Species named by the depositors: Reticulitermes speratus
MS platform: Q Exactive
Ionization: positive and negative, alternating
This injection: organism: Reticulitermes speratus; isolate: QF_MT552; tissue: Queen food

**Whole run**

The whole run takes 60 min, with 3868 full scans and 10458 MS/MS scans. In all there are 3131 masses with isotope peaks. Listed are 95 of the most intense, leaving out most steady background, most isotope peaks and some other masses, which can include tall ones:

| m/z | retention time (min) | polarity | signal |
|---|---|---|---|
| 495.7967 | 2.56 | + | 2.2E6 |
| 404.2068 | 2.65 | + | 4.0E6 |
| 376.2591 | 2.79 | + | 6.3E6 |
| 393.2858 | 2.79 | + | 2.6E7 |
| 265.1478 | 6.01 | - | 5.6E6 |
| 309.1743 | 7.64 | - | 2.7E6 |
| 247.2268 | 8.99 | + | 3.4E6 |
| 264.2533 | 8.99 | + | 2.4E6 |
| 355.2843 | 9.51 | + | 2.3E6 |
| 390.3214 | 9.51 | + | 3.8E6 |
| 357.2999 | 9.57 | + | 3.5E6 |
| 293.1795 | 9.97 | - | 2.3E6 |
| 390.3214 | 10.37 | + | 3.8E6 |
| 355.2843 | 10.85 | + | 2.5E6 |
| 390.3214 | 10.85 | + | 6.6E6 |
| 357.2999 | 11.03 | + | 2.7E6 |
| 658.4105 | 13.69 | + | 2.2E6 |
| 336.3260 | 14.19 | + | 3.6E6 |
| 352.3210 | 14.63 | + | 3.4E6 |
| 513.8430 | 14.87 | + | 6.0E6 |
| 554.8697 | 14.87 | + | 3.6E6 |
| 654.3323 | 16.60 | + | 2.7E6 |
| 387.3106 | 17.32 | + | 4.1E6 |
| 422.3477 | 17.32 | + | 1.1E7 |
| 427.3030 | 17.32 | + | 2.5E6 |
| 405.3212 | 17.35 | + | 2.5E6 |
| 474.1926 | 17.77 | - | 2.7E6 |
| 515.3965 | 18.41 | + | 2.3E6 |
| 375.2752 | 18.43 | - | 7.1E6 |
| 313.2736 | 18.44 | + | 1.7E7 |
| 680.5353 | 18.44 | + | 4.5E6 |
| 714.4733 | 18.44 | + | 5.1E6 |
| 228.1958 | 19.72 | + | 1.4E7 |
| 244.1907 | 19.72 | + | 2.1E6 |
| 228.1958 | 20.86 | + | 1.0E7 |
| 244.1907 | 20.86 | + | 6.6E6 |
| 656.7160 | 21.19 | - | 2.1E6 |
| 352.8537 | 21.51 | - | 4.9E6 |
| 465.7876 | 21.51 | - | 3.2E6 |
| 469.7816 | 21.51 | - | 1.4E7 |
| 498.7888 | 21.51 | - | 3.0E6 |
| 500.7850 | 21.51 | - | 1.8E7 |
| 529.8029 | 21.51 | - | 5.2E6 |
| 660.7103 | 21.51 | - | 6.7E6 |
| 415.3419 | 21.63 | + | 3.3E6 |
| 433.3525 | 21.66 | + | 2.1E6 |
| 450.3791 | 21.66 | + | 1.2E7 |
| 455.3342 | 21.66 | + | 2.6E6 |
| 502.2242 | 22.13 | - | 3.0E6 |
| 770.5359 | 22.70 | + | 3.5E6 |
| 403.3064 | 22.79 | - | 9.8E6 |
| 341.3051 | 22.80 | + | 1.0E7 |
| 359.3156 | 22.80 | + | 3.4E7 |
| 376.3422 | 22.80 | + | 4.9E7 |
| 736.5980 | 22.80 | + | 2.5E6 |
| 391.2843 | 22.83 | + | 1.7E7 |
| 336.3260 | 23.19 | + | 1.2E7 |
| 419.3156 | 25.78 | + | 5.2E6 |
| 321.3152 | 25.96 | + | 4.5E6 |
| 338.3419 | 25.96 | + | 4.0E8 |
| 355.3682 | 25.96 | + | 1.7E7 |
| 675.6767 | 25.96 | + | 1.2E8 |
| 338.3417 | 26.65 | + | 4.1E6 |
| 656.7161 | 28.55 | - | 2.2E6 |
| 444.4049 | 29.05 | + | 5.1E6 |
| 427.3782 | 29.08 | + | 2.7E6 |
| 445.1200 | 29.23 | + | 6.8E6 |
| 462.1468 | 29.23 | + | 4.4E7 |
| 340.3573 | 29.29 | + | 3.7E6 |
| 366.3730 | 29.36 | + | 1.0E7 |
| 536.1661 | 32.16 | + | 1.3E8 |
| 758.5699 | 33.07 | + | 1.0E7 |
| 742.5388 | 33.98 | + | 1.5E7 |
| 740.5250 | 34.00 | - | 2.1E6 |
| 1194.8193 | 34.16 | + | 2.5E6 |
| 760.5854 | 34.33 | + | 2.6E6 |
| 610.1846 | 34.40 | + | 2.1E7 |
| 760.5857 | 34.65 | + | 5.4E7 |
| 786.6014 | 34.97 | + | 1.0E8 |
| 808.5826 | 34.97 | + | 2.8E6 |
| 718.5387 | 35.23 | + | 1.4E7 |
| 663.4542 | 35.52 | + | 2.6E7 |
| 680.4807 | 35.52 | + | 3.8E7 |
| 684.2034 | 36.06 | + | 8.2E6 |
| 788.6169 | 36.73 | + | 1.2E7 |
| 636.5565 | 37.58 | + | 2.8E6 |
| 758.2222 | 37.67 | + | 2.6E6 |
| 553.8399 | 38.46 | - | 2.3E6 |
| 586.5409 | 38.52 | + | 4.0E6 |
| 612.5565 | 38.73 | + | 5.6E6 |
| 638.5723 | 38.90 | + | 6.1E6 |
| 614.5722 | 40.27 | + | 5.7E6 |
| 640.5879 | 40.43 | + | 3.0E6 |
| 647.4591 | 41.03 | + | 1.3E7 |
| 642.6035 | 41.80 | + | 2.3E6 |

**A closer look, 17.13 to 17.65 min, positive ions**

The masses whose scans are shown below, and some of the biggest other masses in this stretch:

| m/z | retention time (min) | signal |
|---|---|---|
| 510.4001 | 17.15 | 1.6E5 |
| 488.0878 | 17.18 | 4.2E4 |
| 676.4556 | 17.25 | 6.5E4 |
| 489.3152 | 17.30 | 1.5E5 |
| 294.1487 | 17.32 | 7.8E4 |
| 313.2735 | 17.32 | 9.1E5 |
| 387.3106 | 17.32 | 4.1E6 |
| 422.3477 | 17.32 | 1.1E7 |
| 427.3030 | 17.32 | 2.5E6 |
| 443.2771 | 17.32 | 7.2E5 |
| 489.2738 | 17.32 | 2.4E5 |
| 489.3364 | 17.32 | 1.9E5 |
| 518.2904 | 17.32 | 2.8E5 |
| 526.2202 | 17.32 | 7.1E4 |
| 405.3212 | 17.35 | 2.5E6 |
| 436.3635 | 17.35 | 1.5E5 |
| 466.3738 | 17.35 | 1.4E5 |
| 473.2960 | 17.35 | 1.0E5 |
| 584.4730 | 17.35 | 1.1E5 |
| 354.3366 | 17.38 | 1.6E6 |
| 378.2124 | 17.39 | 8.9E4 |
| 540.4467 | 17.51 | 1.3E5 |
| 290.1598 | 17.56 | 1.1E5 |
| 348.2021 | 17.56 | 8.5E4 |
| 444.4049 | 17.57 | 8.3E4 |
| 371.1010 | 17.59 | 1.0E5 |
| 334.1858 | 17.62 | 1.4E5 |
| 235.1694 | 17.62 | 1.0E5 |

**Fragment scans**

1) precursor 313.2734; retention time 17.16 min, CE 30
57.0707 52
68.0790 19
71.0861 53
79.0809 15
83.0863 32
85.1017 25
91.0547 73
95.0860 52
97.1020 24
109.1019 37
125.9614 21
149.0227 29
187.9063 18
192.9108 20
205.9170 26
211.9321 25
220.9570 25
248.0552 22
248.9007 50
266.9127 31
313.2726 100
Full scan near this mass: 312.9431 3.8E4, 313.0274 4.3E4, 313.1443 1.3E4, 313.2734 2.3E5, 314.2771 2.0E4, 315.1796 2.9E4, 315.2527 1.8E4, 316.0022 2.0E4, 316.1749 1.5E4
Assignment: Unknown.

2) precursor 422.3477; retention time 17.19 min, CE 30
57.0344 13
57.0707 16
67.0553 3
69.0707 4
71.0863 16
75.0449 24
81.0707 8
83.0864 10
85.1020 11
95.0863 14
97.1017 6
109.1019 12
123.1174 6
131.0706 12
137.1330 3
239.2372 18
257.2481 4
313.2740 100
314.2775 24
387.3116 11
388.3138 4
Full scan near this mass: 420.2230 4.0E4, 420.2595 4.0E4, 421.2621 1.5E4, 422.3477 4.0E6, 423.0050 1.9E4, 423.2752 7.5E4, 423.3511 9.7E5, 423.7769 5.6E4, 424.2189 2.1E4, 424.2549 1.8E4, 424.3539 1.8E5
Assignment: Tentatively [3-(2,3-dihydroxypropoxy)-2-hydroxypropyl] hexadecanoate, CCCCCCCCCCCCCCCC(=O)OCC(O)COCC(O)CO or a related isomer (C22H44O6, [M+NH4]+). Class: Glycerolipids.
Peak formulas, by exact mass:
57.0344: C3H5O+
57.0707: C4H9+
71.0863: C5H11+
75.0449: C3H7O2+
81.0707: C6H9+
83.0864: C6H11+
85.1020: C6H13+
95.0863: C7H11+
97.1017: C7H13+
109.1019: C8H13+
123.1174: C9H15+
131.0706: C6H11O3+
257.2481: C16H33O2+
313.2740: C19H37O3+
387.3116: C22H43O5+
Possible structures for C22H44O6 [M+NH4]+ (probability):
[3-(2,3-dihydroxypropoxy)-2-hydroxypropyl] hexadecanoate, CCCCCCCCCCCCCCCC(=O)OCC(O)COCC(O)CO: 33%
CC(C)CCCCCCCCCCCCC(=O)OCC(O)COCC(O)CO: 5%
CCCCCCCCCCCCCCCC(=O)OC(CO)COCC(O)CO (in silico): 5%
[2-(2,3-dihydroxypropoxy)-3-hydroxypropyl] hexadecanoate, CCCCCCCCCCCCCCCC(=O)OCC(CO)OCC(O)CO: 4%
none of these: 53%

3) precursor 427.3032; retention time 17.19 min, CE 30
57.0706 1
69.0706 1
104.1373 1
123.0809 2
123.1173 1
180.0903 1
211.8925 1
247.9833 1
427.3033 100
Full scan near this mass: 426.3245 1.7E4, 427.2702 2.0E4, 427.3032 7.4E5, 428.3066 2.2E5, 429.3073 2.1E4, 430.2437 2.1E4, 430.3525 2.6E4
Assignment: Comes out with scan 2, and the two masses fit one molecule, C22H44O6, as [M+NH4]+ there and [M+Na]+ here. Tentatively [3-(2,3-dihydroxypropoxy)-2-hydroxypropyl] hexadecanoate, CCCCCCCCCCCCCCCC(=O)OCC(O)COCC(O)CO or a related isomer (C22H44O6, [M+Na]+). Class: Glycerolipids. Another ion of the same compound would help confirm this.
Peak formulas, by exact mass:
57.0706: C4H9+
69.0706: C5H9+
123.0809: C8H11O+
123.1173: C9H15+
427.3033: precursor

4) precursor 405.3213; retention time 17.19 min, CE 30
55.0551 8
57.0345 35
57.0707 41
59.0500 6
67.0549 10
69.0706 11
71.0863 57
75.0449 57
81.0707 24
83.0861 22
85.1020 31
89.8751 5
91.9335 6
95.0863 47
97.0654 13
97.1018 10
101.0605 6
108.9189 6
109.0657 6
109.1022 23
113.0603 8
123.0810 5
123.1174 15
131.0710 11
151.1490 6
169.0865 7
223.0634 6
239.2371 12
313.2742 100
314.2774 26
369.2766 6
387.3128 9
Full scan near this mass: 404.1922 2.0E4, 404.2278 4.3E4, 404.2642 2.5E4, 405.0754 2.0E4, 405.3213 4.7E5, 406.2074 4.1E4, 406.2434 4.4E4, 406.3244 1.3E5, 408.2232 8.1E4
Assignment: Comes out with scan 2, and the two masses fit one molecule, C22H44O6, as [M+NH4]+ there and [M+H]+ here. Tentatively [3-(2,3-dihydroxypropoxy)-2-hydroxypropyl] hexadecanoate, CCCCCCCCCCCCCCCC(=O)OCC(O)COCC(O)CO or a related isomer (C22H44O6, [M+H]+). Class: Glycerolipids.
Peak formulas, by exact mass:
55.0551: C4H7+
57.0345: C3H5O+
57.0707: C4H9+
59.0500: C3H7O+
67.0549: C5H7+
69.0706: C5H9+
71.0863: C5H11+
75.0449: C3H7O2+
81.0707: C6H9+
83.0861: C6H11+
85.1020: C6H13+
95.0863: C7H11+
97.0654: C6H9O+
97.1018: C7H13+
101.0605: C5H9O2+
109.0657: C7H9O+
109.1022: C8H13+
113.0603: C6H9O2+
123.0810: C8H11O+
123.1174: C9H15+
131.0710: C6H11O3+
151.1490: C11H19+
169.0865: C9H13O3+
239.2371: C16H31O+
313.2742: C19H37O3+
Possible structures for C22H44O6 [M+H]+ (probability):
[3-(2,3-dihydroxypropoxy)-2-hydroxypropyl] hexadecanoate, CCCCCCCCCCCCCCCC(=O)OCC(O)COCC(O)CO: 34%
[2-(2,3-dihydroxypropoxy)-3-hydroxypropyl] hexadecanoate, CCCCCCCCCCCCCCCC(=O)OCC(CO)OCC(O)CO: 6%
CCCCCCCCCCCCCCCC(=O)OC(CO)COCC(O)CO (in silico): 3%
none of these: 57%

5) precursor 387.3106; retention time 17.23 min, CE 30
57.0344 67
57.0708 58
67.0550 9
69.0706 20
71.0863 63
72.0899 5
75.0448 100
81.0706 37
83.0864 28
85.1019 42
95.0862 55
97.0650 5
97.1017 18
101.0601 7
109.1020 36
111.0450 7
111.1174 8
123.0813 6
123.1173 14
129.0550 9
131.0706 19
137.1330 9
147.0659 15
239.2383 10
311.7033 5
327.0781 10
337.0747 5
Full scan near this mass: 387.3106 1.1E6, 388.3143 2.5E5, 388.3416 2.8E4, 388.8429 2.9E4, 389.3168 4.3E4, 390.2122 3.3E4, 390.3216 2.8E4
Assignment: Appears at about the same time as scan 2, and the two masses fit one molecule, C22H44O6, as [M+NH4]+ there and [M+H-H2O]+ here. So this ion is probably C22H43O5+.
Peak formulas, by exact mass:
57.0344: C3H5O+
57.0708: C4H9+
67.0550: C5H7+
69.0706: C5H9+
71.0863: C5H11+
75.0448: C3H7O2+
81.0706: C6H9+
83.0864: C6H11+
85.1019: C6H13+
95.0862: C7H11+
97.0650: C6H9O+
97.1017: C7H13+
101.0601: C5H9O2+
109.1020: C8H13+
111.0450: C6H7O2+
111.1174: C8H15+
123.0813: C8H11O+
123.1173: C9H15+
129.0550: C6H9O3+
131.0706: C6H11O3+
137.1330: C10H17+
147.0659: C6H11O4+
239.2383: C16H31O+

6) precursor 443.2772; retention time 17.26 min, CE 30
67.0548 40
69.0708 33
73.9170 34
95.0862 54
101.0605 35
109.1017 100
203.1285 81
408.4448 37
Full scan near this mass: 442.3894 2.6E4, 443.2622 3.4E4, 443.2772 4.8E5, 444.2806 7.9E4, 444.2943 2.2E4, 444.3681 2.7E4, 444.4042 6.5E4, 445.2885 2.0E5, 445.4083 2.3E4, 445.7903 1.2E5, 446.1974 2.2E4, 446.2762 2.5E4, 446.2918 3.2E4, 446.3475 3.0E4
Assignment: Appears at about the same time as scan 2, and together they fit one molecule, C22H44O6, as [M+NH4]+ there and [M+K]+ here. Tentatively [3-(2,3-dihydroxypropoxy)-2-hydroxypropyl] hexadecanoate, CCCCCCCCCCCCCCCC(=O)OCC(O)COCC(O)CO or a related isomer (C22H44O6, [M+K]+). Class: Glycerolipids. Another ion of the same compound would help confirm this.
Peak formulas, by exact mass:
67.0548: C5H7+
69.0708: C5H9+
95.0862: C7H11+
101.0605: C5H9O2+
109.1017: C8H13+
203.1285: C10H19O4+

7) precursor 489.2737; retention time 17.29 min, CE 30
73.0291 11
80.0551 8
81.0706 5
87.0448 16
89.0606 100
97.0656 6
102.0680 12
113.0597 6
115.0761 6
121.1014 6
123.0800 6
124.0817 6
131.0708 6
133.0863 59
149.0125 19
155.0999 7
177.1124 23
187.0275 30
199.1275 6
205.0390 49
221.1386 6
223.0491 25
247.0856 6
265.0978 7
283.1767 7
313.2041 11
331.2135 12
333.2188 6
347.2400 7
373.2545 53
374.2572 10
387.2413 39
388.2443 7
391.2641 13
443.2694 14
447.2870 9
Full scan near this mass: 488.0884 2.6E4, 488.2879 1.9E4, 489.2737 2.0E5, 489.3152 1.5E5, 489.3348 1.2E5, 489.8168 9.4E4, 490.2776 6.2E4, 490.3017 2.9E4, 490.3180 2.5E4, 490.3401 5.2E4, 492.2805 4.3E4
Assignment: No annotation. The spectrum may be mixed.

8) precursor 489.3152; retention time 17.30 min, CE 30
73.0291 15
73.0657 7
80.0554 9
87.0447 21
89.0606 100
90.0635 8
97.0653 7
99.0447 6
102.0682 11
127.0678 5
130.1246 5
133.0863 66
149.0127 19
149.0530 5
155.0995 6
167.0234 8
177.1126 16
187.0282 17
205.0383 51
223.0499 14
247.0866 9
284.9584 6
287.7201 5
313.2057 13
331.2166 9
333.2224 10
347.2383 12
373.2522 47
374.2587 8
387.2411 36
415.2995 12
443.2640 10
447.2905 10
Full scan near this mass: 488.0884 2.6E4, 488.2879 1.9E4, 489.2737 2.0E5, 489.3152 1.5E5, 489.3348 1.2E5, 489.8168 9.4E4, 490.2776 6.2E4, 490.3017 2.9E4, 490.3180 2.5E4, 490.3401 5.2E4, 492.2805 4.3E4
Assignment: No confident match or formula. The spectrum may be mixed.

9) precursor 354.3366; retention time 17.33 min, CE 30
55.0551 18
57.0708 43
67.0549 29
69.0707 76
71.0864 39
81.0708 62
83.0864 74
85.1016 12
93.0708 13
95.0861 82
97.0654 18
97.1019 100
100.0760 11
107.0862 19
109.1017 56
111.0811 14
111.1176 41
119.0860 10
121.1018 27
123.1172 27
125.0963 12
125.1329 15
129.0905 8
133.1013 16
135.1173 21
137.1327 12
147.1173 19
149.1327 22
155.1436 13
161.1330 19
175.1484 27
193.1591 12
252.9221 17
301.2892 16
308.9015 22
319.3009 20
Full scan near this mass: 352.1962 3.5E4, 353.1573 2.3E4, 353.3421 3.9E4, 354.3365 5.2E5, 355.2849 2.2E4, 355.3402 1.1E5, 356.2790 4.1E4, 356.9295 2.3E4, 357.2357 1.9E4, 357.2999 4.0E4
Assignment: Ion formula C22H44NO2+; adduct and structure open.
Peak formulas, by exact mass:
55.0551: C4H7+
57.0708: C4H9+
67.0549: C5H7+
69.0707: C5H9+
71.0864: C5H11+
81.0708: C6H9+
83.0864: C6H11+
85.1016: C6H13+
93.0708: C7H9+
95.0861: C7H11+
97.0654: C6H9O+
97.1019: C7H13+
100.0760: C5H10NO+
107.0862: C8H11+
109.1017: C8H13+
111.0811: C7H11O+
111.1176: C8H15+
119.0860: C9H11+
121.1018: C9H13+
123.1172: C9H15+
125.0963: C8H13O+
125.1329: C9H17+
129.0905: C7H13O2+
133.1013: C10H13+
135.1173: C10H15+
137.1327: C10H17+
147.1173: C11H15+
149.1327: C11H17+
155.1436: C10H19O+
161.1330: C12H17+
175.1484: C13H19+
193.1591: C13H21O+
301.2892: C22H37+
319.3009: C22H39O+

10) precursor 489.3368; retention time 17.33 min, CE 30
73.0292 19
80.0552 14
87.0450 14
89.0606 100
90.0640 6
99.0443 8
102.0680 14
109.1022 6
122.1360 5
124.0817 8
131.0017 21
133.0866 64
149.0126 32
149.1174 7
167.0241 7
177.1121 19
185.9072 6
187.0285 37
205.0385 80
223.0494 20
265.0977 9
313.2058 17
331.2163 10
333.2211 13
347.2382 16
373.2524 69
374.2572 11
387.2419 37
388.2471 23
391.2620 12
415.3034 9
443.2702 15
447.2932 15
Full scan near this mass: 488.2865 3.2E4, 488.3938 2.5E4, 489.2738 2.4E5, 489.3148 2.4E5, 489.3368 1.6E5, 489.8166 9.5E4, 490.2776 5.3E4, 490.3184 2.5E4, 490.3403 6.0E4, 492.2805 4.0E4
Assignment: Unknown. The spectrum may be mixed.

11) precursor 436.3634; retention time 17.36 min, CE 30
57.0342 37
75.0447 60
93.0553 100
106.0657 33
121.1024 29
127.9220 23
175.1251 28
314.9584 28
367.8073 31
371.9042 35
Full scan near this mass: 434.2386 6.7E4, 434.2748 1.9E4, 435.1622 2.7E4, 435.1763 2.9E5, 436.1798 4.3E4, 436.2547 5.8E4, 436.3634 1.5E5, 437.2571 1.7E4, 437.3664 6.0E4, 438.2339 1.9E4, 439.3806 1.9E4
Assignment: No annotation.

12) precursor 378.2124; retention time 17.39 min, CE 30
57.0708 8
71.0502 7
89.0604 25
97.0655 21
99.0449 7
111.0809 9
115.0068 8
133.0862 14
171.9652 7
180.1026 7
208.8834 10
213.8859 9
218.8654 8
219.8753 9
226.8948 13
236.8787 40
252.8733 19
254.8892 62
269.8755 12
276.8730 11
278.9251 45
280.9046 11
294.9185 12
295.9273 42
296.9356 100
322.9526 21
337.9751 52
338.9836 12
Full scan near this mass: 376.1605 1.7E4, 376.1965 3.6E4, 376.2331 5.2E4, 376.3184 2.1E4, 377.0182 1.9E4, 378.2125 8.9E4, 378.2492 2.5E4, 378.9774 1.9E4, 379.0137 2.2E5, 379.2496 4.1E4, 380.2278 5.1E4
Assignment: Unknown.

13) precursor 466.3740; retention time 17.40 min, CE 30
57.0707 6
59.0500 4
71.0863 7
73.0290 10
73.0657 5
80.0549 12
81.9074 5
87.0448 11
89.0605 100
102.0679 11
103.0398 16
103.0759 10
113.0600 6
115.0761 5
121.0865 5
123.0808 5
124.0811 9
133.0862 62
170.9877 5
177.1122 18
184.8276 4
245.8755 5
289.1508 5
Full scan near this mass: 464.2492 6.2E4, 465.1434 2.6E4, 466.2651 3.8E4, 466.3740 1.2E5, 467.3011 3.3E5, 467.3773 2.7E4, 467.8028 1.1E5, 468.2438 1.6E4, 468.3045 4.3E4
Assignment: Ion formula probably C24H52NO7+. The call may need more than this one scan.
Peak formulas, by exact mass:
57.0707: C4H9+
59.0500: C3H7O+
71.0863: C5H11+
73.0290: C3H5O2+
73.0657: C4H9O+
87.0448: C4H7O2+
103.0398: C4H7O3+
103.0759: C5H11O2+
113.0600: C6H9O2+
115.0761: C6H11O2+
121.0865: C5H13O3+
123.0808: C8H11O+

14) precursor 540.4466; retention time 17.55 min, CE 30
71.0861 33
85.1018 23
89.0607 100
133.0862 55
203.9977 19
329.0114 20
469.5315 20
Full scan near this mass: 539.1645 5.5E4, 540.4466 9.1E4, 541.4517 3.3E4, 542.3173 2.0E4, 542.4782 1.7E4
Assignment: Tentatively CCCCCCCCCCCCCCOCCOCCOCCOCCOCCOCCOCCO or a related isomer (C28H58O8, [M+NH4]+). Class: Organooxygen compounds.
Peak formulas, by exact mass:
71.0861: C5H11+
85.1018: C6H13+

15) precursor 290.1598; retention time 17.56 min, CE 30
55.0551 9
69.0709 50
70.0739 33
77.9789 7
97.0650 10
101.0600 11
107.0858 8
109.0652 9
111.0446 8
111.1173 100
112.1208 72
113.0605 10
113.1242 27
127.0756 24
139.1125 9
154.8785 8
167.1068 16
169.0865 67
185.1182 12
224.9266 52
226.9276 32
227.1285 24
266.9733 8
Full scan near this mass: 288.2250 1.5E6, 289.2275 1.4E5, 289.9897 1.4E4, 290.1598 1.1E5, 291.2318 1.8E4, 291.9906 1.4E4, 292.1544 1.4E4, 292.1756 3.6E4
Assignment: Ion formula probably C13H24NO6+.
Peak formulas, by exact mass:
55.0551: C4H7+
69.0709: C5H9+
97.0650: C6H9O+
101.0600: C5H9O2+
107.0858: C8H11+
109.0652: C7H9O+
111.0446: C6H7O2+
111.1173: C8H15+
113.0605: C6H9O2+
127.0756: C7H11O2+
139.1125: C9H15O+
167.1068: C10H15O2+
169.0865: C9H13O3+
185.1182: C10H17O3+
227.1285: C12H19O4+

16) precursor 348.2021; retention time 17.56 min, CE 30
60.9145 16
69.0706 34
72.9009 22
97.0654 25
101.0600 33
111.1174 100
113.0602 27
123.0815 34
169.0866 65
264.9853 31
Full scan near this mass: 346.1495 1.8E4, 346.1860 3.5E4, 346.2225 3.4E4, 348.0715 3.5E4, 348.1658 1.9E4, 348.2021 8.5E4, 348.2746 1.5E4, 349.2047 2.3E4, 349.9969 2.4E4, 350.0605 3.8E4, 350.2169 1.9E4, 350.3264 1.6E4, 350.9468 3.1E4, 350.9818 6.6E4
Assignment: Unassigned.

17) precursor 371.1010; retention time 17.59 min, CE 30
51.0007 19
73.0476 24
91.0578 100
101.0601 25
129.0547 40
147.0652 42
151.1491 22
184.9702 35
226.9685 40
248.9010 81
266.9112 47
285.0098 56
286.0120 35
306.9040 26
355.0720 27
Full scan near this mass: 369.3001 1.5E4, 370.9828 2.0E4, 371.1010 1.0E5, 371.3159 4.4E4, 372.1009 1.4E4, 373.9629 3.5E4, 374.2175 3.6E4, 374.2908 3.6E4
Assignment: Unknown.

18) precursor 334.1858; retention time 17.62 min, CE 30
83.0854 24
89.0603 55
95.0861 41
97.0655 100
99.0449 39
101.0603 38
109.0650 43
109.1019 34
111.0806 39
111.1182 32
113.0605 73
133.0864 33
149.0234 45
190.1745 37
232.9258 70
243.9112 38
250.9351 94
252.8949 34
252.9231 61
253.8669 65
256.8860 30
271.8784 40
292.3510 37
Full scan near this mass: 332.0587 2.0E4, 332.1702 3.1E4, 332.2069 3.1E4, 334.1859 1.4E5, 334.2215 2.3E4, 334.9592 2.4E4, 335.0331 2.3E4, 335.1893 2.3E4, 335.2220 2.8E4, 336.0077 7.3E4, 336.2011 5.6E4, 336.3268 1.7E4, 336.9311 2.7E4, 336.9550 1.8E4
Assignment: Not annotated.

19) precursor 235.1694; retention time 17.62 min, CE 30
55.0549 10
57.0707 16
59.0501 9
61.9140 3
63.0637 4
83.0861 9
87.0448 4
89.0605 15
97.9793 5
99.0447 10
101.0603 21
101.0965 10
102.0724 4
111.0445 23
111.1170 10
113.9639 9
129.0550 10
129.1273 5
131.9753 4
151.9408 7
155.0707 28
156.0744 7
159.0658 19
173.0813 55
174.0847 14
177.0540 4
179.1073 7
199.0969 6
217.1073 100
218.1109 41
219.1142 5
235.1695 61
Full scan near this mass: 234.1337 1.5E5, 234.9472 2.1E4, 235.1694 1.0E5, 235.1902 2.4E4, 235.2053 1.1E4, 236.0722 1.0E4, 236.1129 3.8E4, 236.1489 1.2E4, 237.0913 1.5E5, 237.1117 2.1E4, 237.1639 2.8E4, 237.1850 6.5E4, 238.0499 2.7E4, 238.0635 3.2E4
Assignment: Ion formula probably C15H23O2+. The call may need more than this one scan. Much of the strong signal is not assigned to this ion.

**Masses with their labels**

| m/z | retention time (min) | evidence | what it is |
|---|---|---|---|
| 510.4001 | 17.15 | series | likely an ethoxylated polymer, one of a series with steps of C2H4O |
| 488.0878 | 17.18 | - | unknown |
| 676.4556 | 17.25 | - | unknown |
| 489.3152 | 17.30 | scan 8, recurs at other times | unknown (perhaps background, or a peak's tail) |
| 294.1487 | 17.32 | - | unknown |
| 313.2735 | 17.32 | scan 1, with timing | probably an in-source fragment of the molecule that gives 422.3477 (C22H44O6), usually a lab contaminant |
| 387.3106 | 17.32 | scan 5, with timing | probably [M+H-H2O]+ of the molecule that gives 422.3477 (C22H44O6), usually a lab contaminant |
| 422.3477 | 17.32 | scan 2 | tentatively [3-(2,3-dihydroxypropoxy)-2-hydroxypropyl] hexadecanoate or an isomer, C22H44O6 [M+NH4]+, usually a lab contaminant |
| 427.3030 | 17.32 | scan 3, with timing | probably [M+Na]+ of the molecule that gives 422.3477 (C22H44O6), usually a lab contaminant |
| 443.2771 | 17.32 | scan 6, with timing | probably [M+K]+ of the molecule that gives 422.3477 (C22H44O6), usually a lab contaminant |
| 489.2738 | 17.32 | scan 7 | unknown |
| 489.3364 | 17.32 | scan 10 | unknown |
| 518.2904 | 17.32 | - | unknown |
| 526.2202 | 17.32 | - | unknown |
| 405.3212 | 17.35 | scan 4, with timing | probably [M+H]+ of the molecule that gives 422.3477 (C22H44O6), usually a lab contaminant |
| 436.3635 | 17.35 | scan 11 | unknown |
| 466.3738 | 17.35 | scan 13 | tentatively C24H52NO7+, in a PEG-type series, so probably a contaminant |
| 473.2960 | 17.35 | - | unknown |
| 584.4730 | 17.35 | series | likely an ethoxylated polymer, one of a series with steps of C2H4O |
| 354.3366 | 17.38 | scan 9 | C22H44NO2+ |
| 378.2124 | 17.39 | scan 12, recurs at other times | unknown (perhaps background, or a peak's tail) |
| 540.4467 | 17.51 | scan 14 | tentatively CCCCCCCCCCCCCCOCCOCCOCCOCCOCCOCCOCCO or an isomer, C28H58O8 [M+NH4]+, usually a lab contaminant |
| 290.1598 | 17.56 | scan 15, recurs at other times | tentatively C13H24NO6+ (perhaps background, or a peak's tail) |
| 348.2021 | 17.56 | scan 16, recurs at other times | unknown (perhaps background, or a peak's tail) |
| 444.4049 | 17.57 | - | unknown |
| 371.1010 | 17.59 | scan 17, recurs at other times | unknown (perhaps background, or a peak's tail) |
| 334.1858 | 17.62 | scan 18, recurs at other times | unknown (perhaps background, or a peak's tail) |
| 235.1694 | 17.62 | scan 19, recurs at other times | tentatively C15H23O2+ (the spectrum may be mixed) (perhaps background, or a peak's tail) |

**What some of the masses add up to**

- At 17.32 min, 6 masses probably come from one molecule, tentatively [3-(2,3-dihydroxypropoxy)-2-hydroxypropyl] hexadecanoate or an isomer (C22H44O6), usually a lab contaminant: 422.3477 [M+NH4]+, 405.3212 [M+H]+, 427.3030 [M+Na]+, 443.2771 [M+K]+, 387.3106 [M+H-H2O]+ and 313.2735 fragment.